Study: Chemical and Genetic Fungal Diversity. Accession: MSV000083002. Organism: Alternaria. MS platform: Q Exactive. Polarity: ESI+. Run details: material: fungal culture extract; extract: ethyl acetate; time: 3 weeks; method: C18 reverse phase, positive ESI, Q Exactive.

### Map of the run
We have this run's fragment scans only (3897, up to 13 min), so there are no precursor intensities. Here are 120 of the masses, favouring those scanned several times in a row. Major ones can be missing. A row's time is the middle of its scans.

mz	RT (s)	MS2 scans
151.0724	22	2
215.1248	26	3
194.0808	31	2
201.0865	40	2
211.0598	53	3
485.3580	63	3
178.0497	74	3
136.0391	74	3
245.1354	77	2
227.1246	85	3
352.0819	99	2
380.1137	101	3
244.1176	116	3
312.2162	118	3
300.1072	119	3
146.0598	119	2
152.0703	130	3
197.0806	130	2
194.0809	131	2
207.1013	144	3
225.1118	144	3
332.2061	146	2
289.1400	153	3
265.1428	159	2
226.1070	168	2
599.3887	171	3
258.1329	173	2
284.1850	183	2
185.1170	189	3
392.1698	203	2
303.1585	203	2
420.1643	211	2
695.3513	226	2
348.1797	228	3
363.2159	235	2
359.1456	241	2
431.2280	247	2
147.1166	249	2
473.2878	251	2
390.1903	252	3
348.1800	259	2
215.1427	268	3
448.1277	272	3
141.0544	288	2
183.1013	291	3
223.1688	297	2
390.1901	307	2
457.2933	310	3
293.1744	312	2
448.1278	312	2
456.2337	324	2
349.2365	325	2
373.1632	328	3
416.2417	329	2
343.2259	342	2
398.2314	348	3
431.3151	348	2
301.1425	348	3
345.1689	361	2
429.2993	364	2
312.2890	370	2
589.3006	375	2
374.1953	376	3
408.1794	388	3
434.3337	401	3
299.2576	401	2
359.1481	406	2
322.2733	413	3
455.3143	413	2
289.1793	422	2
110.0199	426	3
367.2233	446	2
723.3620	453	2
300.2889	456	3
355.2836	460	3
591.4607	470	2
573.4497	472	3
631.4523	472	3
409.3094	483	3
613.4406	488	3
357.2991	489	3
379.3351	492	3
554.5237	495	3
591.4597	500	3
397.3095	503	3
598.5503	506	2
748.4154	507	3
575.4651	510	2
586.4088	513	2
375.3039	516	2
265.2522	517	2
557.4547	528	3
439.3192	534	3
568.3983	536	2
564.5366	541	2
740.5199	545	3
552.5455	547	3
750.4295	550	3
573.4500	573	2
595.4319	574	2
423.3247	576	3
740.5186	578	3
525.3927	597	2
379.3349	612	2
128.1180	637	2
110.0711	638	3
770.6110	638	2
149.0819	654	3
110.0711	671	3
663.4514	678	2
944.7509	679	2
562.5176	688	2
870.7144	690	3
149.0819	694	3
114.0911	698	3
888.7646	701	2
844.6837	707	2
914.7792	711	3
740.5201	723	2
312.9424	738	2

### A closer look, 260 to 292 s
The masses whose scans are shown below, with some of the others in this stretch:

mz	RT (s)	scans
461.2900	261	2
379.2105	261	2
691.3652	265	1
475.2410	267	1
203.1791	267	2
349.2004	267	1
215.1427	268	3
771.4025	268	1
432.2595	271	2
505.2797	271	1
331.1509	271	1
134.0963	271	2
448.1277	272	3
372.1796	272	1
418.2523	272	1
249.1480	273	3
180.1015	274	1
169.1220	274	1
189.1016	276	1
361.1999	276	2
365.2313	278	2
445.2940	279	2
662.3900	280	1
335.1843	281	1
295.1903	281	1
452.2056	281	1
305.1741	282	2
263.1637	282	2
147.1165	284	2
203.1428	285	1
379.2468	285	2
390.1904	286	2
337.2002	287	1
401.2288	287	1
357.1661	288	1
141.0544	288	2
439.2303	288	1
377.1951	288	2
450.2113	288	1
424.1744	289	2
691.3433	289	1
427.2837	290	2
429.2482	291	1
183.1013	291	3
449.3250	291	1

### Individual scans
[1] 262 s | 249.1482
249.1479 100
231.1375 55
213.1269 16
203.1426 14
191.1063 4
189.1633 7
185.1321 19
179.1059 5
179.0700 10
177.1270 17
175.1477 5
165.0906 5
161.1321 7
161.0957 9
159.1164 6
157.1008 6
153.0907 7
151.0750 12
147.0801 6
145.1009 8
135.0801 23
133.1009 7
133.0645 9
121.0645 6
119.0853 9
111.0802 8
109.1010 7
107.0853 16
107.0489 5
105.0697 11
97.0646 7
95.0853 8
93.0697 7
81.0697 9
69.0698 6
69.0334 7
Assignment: The ion is C15H21O3+. Confidence 1.00.
Assigned peaks:
  69.0334 C4H5O+
  69.0698 C5H9+
  81.0697 C6H9+
  93.0697 C7H9+
  95.0853 C7H11+
  97.0646 C6H9O+
  105.0697 C8H9+
  107.0489 C7H7O+
  107.0853 C8H11+
  109.1010 C8H13+
  111.0802 C7H11O+
  119.0853 C9H11+
  121.0645 C8H9O+
  133.0645 C9H9O+
  135.0801 C9H11O+
  145.1009 C11H13+
  147.0801 C10H11O+
  151.0750 C9H11O2+ loss of C6H10O
  153.0907 C9H13O2+ loss of C6H8O
  157.1008 C12H13+ loss of C3H8O3
  159.1164 C12H15+ loss of C3H6O3
  161.0957 C11H13O+ loss of C4H8O2
  161.1321 C12H17+ loss of C3H4O3
  165.0906 C10H13O2+ loss of C5H8O
  175.1477 C13H19+ loss of C2H2O3
  177.1270 C12H17O+ loss of C3H4O2
  179.0700 C10H11O3+ loss of C5H10
  179.1059 C11H15O2+ loss of C4H6O
  185.1321 C14H17+ loss of CH2O2 + H2O
  191.1063 C12H15O2+ loss of C3H6O
  203.1426 C14H19O+ loss of CH2O2
  213.1269 C15H17O+ loss of 2 H2O
  231.1375 C15H19O2+ loss of H2O
  249.1479 C15H21O3+ precursor

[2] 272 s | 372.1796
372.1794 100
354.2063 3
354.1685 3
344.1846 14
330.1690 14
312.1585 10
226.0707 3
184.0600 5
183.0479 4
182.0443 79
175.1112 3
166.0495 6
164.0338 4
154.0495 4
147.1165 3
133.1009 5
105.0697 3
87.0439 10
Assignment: Likely formula C21H25NO5 ([M+H]+, ion C21H26NO5+). Confidence 0.85.
Assigned peaks:
  87.0439 C4H7O2+
  154.0495 C7H8NO3+
  164.0338 C8H6NO3+
  166.0495 C8H8NO3+
  182.0443 C8H8NO4+
  184.0600 C8H10NO4+
  312.1585 C19H22NO3+ loss of C2H4O2
  330.1690 C19H24NO4+ loss of C2H2O
  344.1846 C20H26NO4+ loss of CO
  372.1794 C21H26NO5+ precursor

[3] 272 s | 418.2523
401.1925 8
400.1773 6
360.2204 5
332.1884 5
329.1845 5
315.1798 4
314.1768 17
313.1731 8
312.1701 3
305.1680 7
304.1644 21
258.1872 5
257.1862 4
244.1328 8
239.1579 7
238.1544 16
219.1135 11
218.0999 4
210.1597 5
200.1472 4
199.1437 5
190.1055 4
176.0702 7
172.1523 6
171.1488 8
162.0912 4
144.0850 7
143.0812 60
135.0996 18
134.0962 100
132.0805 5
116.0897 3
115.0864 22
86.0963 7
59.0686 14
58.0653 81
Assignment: Likely formula C22H32N4O4 ([M+H]+, ion C22H33N4O4+). What was isolated is the M+1 isotope of that ion. Confidence 0.83.

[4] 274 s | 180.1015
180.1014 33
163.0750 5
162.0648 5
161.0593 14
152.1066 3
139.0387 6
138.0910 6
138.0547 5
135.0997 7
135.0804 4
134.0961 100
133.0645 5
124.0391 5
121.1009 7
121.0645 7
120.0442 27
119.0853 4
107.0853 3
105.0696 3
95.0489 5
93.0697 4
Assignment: The ion is C10H14NO2+. Confidence 1.00.
Assigned peaks:
  93.0697 C7H9+ loss of C3H5NO2
  95.0489 C6H7O+ loss of C4H7NO
  120.0442 C7H6NO+ loss of C3H8O
  121.0645 C8H9O+ loss of C2H5NO
  124.0391 C6H6NO2+ loss of C4H8
  133.0645 C9H9O+ loss of CH5NO
  134.0961 C9H12N+ loss of CH2O2
  138.0547 C7H8NO2+ loss of C3H6
  138.0910 C8H12NO+ loss of C2H2O
  163.0750 C10H11O2+ loss of NH3
  180.1014 C10H14NO2+ precursor

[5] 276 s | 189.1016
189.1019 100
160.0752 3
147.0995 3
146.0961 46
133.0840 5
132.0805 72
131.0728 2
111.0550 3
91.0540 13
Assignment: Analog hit: Praziquanamine | O=C1CNCC2c3ccccc3CCN12 | [M+H]+ | delta -14.0157 | -CH2. So [M+H]+ of C11H12N2O. Treat the relationship as a lead only.
Assigned peaks:
  91.0540 C7H7+ loss of C4H6N2O
  132.0805 C9H10N+ loss of C2H3NO
  146.0961 C10H12N+ loss of HNCO
  160.0752 C10H10NO+ loss of CH3N
  189.1019 C11H13N2O+ precursor

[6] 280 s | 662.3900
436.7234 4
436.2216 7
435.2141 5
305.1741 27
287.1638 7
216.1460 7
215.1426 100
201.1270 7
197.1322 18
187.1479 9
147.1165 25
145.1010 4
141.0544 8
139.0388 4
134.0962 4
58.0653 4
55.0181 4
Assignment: Best ion formula, uncertain: C37H52N5O6+. Confidence 0.59.
Assigned peaks:
  55.0181 C3H3O+
  139.0388 C7H7O3+
  141.0544 C7H9O3+
  145.1010 C11H13+
  187.1479 C14H19+
  197.1322 C15H17+
  201.1270 C14H17O+
  215.1426 C15H19O+
  287.1638 C18H23O3+
  305.1741 C18H25O4+
  436.2216 C25H30N3O4+

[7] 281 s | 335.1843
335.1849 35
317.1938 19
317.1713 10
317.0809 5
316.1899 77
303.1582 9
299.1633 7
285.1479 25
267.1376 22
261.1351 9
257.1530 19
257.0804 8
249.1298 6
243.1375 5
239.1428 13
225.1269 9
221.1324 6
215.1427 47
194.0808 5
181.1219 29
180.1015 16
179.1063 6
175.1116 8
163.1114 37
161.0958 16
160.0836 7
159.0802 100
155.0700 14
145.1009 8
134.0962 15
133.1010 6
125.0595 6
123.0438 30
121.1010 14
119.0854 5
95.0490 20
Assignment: Best ion formula, uncertain: C19H27O5+. Confidence 0.84.
Ranked candidates for C19H26O5 [M+H]+:
  0.14 Methyl nortricycloalternarate, COC(=O)CCC(C)C1=CCC2(C)OC3=C(CC12)C(=O)CCC3O
  0.86 not listed
Assigned peaks:
  95.0490 C6H7O+
  119.0854 C9H11+
  123.0438 C7H7O2+
  125.0595 C7H9O2+
  145.1009 C11H13+
  155.0700 C8H11O3+
  159.0802 C11H11O+
  161.0958 C11H13O+
  163.1114 C11H15O+
  175.1116 C12H15O+
  179.1063 C11H15O2+
  181.1219 C11H17O2+
  215.1427 C15H19O+
  221.1324 C17H17+
  225.1269 C16H17O+
  239.1428 C17H19O+
  243.1375 C16H19O2+ loss of C3H8O3
  257.1530 C17H21O2+ loss of C2H6O3
  267.1376 C18H19O2+
  285.1479 C18H21O3+
  299.1633 C19H23O3+ loss of 2 H2O
  303.1582 C18H23O4+ loss of CH4O
  335.1849 C19H27O5+ precursor

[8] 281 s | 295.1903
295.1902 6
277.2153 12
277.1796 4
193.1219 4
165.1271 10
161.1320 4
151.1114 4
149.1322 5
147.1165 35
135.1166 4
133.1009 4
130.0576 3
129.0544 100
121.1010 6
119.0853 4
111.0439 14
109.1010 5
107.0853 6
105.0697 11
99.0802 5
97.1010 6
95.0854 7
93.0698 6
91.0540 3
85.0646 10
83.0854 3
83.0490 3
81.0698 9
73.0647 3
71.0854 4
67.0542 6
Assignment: The ion is C17H27O4+. Confidence 0.97.
Assigned peaks:
  67.0542 C5H7+
  81.0698 C6H9+
  85.0646 C5H9O+
  93.0698 C7H9+
  95.0854 C7H11+
  97.1010 C7H13+
  99.0802 C6H11O+
  105.0697 C8H9+
  107.0853 C8H11+
  109.1010 C8H13+
  111.0439 C6H7O2+
  129.0544 C6H9O3+
  135.1166 C10H15+
  149.1322 C11H17+
  165.1271 C11H17O+
  295.1902 C17H27O4+ precursor

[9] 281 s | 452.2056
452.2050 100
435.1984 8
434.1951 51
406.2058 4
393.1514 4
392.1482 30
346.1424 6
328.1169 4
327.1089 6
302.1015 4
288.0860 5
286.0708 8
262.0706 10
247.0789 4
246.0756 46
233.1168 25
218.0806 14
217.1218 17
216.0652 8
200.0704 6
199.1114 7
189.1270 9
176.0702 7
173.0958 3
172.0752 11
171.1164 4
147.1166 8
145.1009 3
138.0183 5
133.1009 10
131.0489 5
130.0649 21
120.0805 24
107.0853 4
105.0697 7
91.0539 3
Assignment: The ion is C26H30NO6+. Confidence 0.97.
Assigned peaks:
  91.0539 C7H7+
  105.0697 C8H9+
  107.0853 C8H11+
  120.0805 C8H10N+
  130.0649 C9H8N+
  131.0489 C9H7O+
  138.0183 C6H4NO3+
  145.1009 C11H13+
  171.1164 C13H15+
  172.0752 C11H10NO+
  173.0958 C12H13O+
  176.0702 C10H10NO2+
  189.1270 C13H17O+
  199.1114 C14H15O+
  200.0704 C12H10NO2+
  216.0652 C12H10NO3+
  217.1218 C14H17O2+
  218.0806 C12H12NO3+
  233.1168 C14H17O3+
  246.0756 C13H12NO4+
  262.0706 C13H12NO5+
  286.0708 C15H12NO5+
  288.0860 C15H14NO5+
  302.1015 C16H16NO5+
  327.1089 C18H17NO5+•
  328.1169 C18H18NO5+
  346.1424 C22H20NO3+
  392.1482 C23H22NO5+ loss of C3H8O
  434.1951 C26H28NO5+ loss of H2O
  452.2050 C26H30NO6+ precursor

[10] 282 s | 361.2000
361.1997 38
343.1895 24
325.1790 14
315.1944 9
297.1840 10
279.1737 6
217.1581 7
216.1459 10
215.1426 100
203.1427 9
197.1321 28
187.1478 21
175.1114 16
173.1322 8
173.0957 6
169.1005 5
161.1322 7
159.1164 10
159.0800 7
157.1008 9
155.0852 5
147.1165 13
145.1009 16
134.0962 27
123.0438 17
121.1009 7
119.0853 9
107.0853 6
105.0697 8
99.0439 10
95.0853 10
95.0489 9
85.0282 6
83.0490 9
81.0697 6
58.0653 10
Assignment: The ion is C21H29O5+. Confidence 1.00.
Assigned peaks:
  81.0697 C6H9+
  83.0490 C5H7O+
  85.0282 C4H5O2+
  95.0489 C6H7O+
  95.0853 C7H11+
  99.0439 C5H7O2+
  105.0697 C8H9+
  107.0853 C8H11+
  119.0853 C9H11+
  123.0438 C7H7O2+
  145.1009 C11H13+
  155.0852 C12H11+
  157.1008 C12H13+
  159.0800 C11H11O+
  159.1164 C12H15+
  161.1322 C12H17+
  169.1005 C13H13+
  173.0957 C12H13O+
  173.1322 C13H17+
  175.1114 C12H15O+
  187.1478 C14H19+
  197.1321 C15H17+
  203.1427 C14H19O+
  215.1426 C15H19O+
  217.1581 C15H21O+
  279.1737 C20H23O+
  297.1840 C20H25O2+ loss of CH2O2 + H2O
  315.1944 C20H27O3+ loss of CH2O2
  325.1790 C21H25O3+ loss of 2 H2O
  343.1895 C21H27O4+ loss of H2O
  361.1997 C21H29O5+ precursor

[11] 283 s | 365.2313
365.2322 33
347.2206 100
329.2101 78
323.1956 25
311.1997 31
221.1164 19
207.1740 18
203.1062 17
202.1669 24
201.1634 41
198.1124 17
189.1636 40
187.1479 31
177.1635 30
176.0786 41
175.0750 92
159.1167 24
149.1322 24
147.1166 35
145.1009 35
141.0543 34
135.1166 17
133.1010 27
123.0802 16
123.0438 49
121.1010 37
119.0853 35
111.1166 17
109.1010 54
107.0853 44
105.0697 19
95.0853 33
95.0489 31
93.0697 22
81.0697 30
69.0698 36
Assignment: The ion is C21H33O5+. Confidence 1.00.
Assigned peaks:
  69.0698 C5H9+
  81.0697 C6H9+
  93.0697 C7H9+
  95.0489 C6H7O+
  95.0853 C7H11+
  105.0697 C8H9+
  107.0853 C8H11+
  109.1010 C8H13+
  111.1166 C8H15+
  119.0853 C9H11+
  123.0438 C7H7O2+
  123.0802 C8H11O+
  135.1166 C10H15+
  141.0543 C7H9O3+
  145.1009 C11H13+
  149.1322 C11H17+
  159.1167 C12H15+
  175.0750 C11H11O2+
  177.1635 C13H21+
  187.1479 C14H19+
  189.1636 C14H21+
  201.1634 C15H21+
  203.1062 C13H15O2+
  207.1740 C14H23O+
  221.1164 C13H17O3+
  311.1997 C21H27O2+ loss of 3 H2O
  329.2101 C21H29O3+ loss of 2 H2O
  347.2206 C21H31O4+ loss of H2O
  365.2322 C21H33O5+ precursor

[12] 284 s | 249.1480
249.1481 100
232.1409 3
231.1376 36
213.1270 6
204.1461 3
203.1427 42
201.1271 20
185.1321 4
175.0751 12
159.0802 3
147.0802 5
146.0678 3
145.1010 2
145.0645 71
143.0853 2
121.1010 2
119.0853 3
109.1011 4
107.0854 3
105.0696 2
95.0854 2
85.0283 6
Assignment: Likely formula C15H20O3 ([M+H]+, ion C15H21O3+). Confidence 0.95.
Assigned peaks:
  85.0283 C4H5O2+
  109.1011 C8H13+
  119.0853 C9H11+
  145.0645 C10H9O+
  147.0802 C10H11O+
  159.0802 C11H11O+ loss of C4H10O2
  175.0751 C11H11O2+ loss of C4H10O
  185.1321 C14H17+ loss of CH2O2 + H2O
  201.1271 C14H17O+ loss of CH4O2
  203.1427 C14H19O+ loss of CH2O2
  213.1270 C15H17O+ loss of 2 H2O
  231.1376 C15H19O2+ loss of H2O
  249.1481 C15H21O3+ precursor

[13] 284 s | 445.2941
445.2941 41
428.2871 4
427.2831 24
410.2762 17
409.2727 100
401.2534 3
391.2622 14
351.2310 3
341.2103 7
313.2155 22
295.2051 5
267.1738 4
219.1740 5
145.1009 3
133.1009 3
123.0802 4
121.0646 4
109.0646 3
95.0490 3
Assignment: The ion is C27H41O5+. Confidence 1.00.
Assigned peaks:
  121.0646 C8H9O+
  123.0802 C8H11O+
  219.1740 C15H23O+
  295.2051 C21H27O+
  313.2155 C21H29O2+
  341.2103 C22H29O3+
  391.2622 C27H35O2+ loss of 3 H2O
  409.2727 C27H37O3+ loss of 2 H2O
  427.2831 C27H39O4+ loss of H2O
  445.2941 C27H41O5+ precursor

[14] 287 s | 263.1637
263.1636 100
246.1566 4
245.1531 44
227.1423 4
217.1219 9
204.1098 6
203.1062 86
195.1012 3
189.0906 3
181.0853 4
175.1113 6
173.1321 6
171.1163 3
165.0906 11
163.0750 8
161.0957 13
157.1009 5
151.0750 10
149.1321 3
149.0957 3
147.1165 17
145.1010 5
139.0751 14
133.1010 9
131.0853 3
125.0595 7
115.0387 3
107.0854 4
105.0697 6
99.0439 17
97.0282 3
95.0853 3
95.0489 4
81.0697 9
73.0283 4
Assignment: The ion is C16H23O3+. Confidence 0.99.
Assigned peaks:
  73.0283 C3H5O2+
  81.0697 C6H9+
  95.0489 C6H7O+
  99.0439 C5H7O2+
  105.0697 C8H9+
  107.0854 C8H11+
  125.0595 C7H9O2+
  139.0751 C8H11O2+
  145.1010 C11H13+
  151.0750 C9H11O2+
  157.1009 C12H13+
  161.0957 C11H13O+
  163.0750 C10H11O2+
  165.0906 C10H13O2+ loss of C6H10O
  173.1321 C13H17+ loss of C3H6O3
  175.1113 C12H15O+ loss of C4H8O2
  181.0853 C10H13O3+ loss of C6H10
  203.1062 C13H15O2+ loss of C3H8O
  217.1219 C14H17O2+ loss of C2H6O
  227.1423 C16H19O+ loss of 2 H2O
  245.1531 C16H21O2+ loss of H2O
  263.1636 C16H23O3+ precursor

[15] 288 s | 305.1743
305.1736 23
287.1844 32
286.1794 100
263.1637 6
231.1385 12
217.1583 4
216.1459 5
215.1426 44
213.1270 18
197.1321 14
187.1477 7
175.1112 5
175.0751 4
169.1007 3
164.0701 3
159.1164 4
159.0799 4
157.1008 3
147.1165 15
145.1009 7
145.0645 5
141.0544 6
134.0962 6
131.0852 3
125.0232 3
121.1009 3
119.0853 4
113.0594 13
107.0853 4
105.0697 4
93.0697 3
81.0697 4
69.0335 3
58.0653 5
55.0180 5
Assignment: Best ion formula, uncertain: C18H25O4+.

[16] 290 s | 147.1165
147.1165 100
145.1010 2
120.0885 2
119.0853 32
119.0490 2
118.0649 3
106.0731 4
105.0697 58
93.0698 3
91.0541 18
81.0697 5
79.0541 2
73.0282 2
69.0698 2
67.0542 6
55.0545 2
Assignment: The ion is C11H15+. Confidence 1.00.
Assigned peaks:
  67.0542 C5H7+ loss of C6H8
  79.0541 C6H7+ loss of C5H8
  81.0697 C6H9+ loss of C5H6
  91.0541 C7H7+ loss of C4H8
  93.0698 C7H9+ loss of C4H6
  105.0697 C8H9+ loss of C3H6
  119.0853 C9H11+ loss of C2H4

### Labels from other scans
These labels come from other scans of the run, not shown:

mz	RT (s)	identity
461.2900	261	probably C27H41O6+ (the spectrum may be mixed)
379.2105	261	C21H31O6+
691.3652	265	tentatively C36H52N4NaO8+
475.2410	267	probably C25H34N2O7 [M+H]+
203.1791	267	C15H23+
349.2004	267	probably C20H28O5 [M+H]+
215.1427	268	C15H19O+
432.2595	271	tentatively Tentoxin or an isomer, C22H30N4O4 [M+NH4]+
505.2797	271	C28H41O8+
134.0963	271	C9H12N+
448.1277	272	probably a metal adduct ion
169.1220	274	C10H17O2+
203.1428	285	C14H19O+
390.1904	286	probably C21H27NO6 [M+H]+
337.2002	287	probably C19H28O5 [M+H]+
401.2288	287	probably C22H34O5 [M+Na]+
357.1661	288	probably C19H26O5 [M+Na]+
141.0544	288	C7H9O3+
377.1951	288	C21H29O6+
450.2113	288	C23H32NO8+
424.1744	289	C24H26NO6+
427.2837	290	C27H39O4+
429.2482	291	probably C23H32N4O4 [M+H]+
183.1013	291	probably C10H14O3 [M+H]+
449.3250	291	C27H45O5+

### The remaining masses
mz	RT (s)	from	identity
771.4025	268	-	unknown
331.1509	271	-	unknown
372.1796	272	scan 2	probably C21H25NO5 [M+H]+
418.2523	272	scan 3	perhaps an isotope peak of C22H33N4O4+
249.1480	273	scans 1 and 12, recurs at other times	probably C15H20O3 [M+H]+ (perhaps background, or a peak's tail)
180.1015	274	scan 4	C10H14NO2+
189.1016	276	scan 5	probably C11H12N2O [M+H]+
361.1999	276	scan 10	C21H29O5+
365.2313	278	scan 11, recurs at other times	C21H33O5+ (perhaps background, or a peak's tail)
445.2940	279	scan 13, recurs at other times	C27H41O5+ (perhaps background, or a peak's tail)
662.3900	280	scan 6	tentatively C37H52N5O6+
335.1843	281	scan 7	tentatively C19H27O5+
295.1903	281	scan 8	C17H27O4+
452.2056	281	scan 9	C26H30NO6+
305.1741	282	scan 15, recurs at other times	tentatively C18H25O4+ (perhaps background, or a peak's tail)
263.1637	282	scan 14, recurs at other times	C16H23O3+ (perhaps background, or a peak's tail)
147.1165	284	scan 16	C11H15+
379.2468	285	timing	probably [M+H]+ of the molecule that gives 401.2288 (C22H34O5)
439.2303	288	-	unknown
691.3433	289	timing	probably [2M+Na]+ of the molecule that gives 357.1661 (C19H26O5)

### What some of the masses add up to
- At 287 s, 2 masses probably come from one molecule, C22H34O5: 401.2288 [M+Na]+ and 379.2468 [M+H]+.
- At 288 s, 2 masses probably come from one molecule, C19H26O5: 357.1661 [M+Na]+ and 691.3433 [2M+Na]+.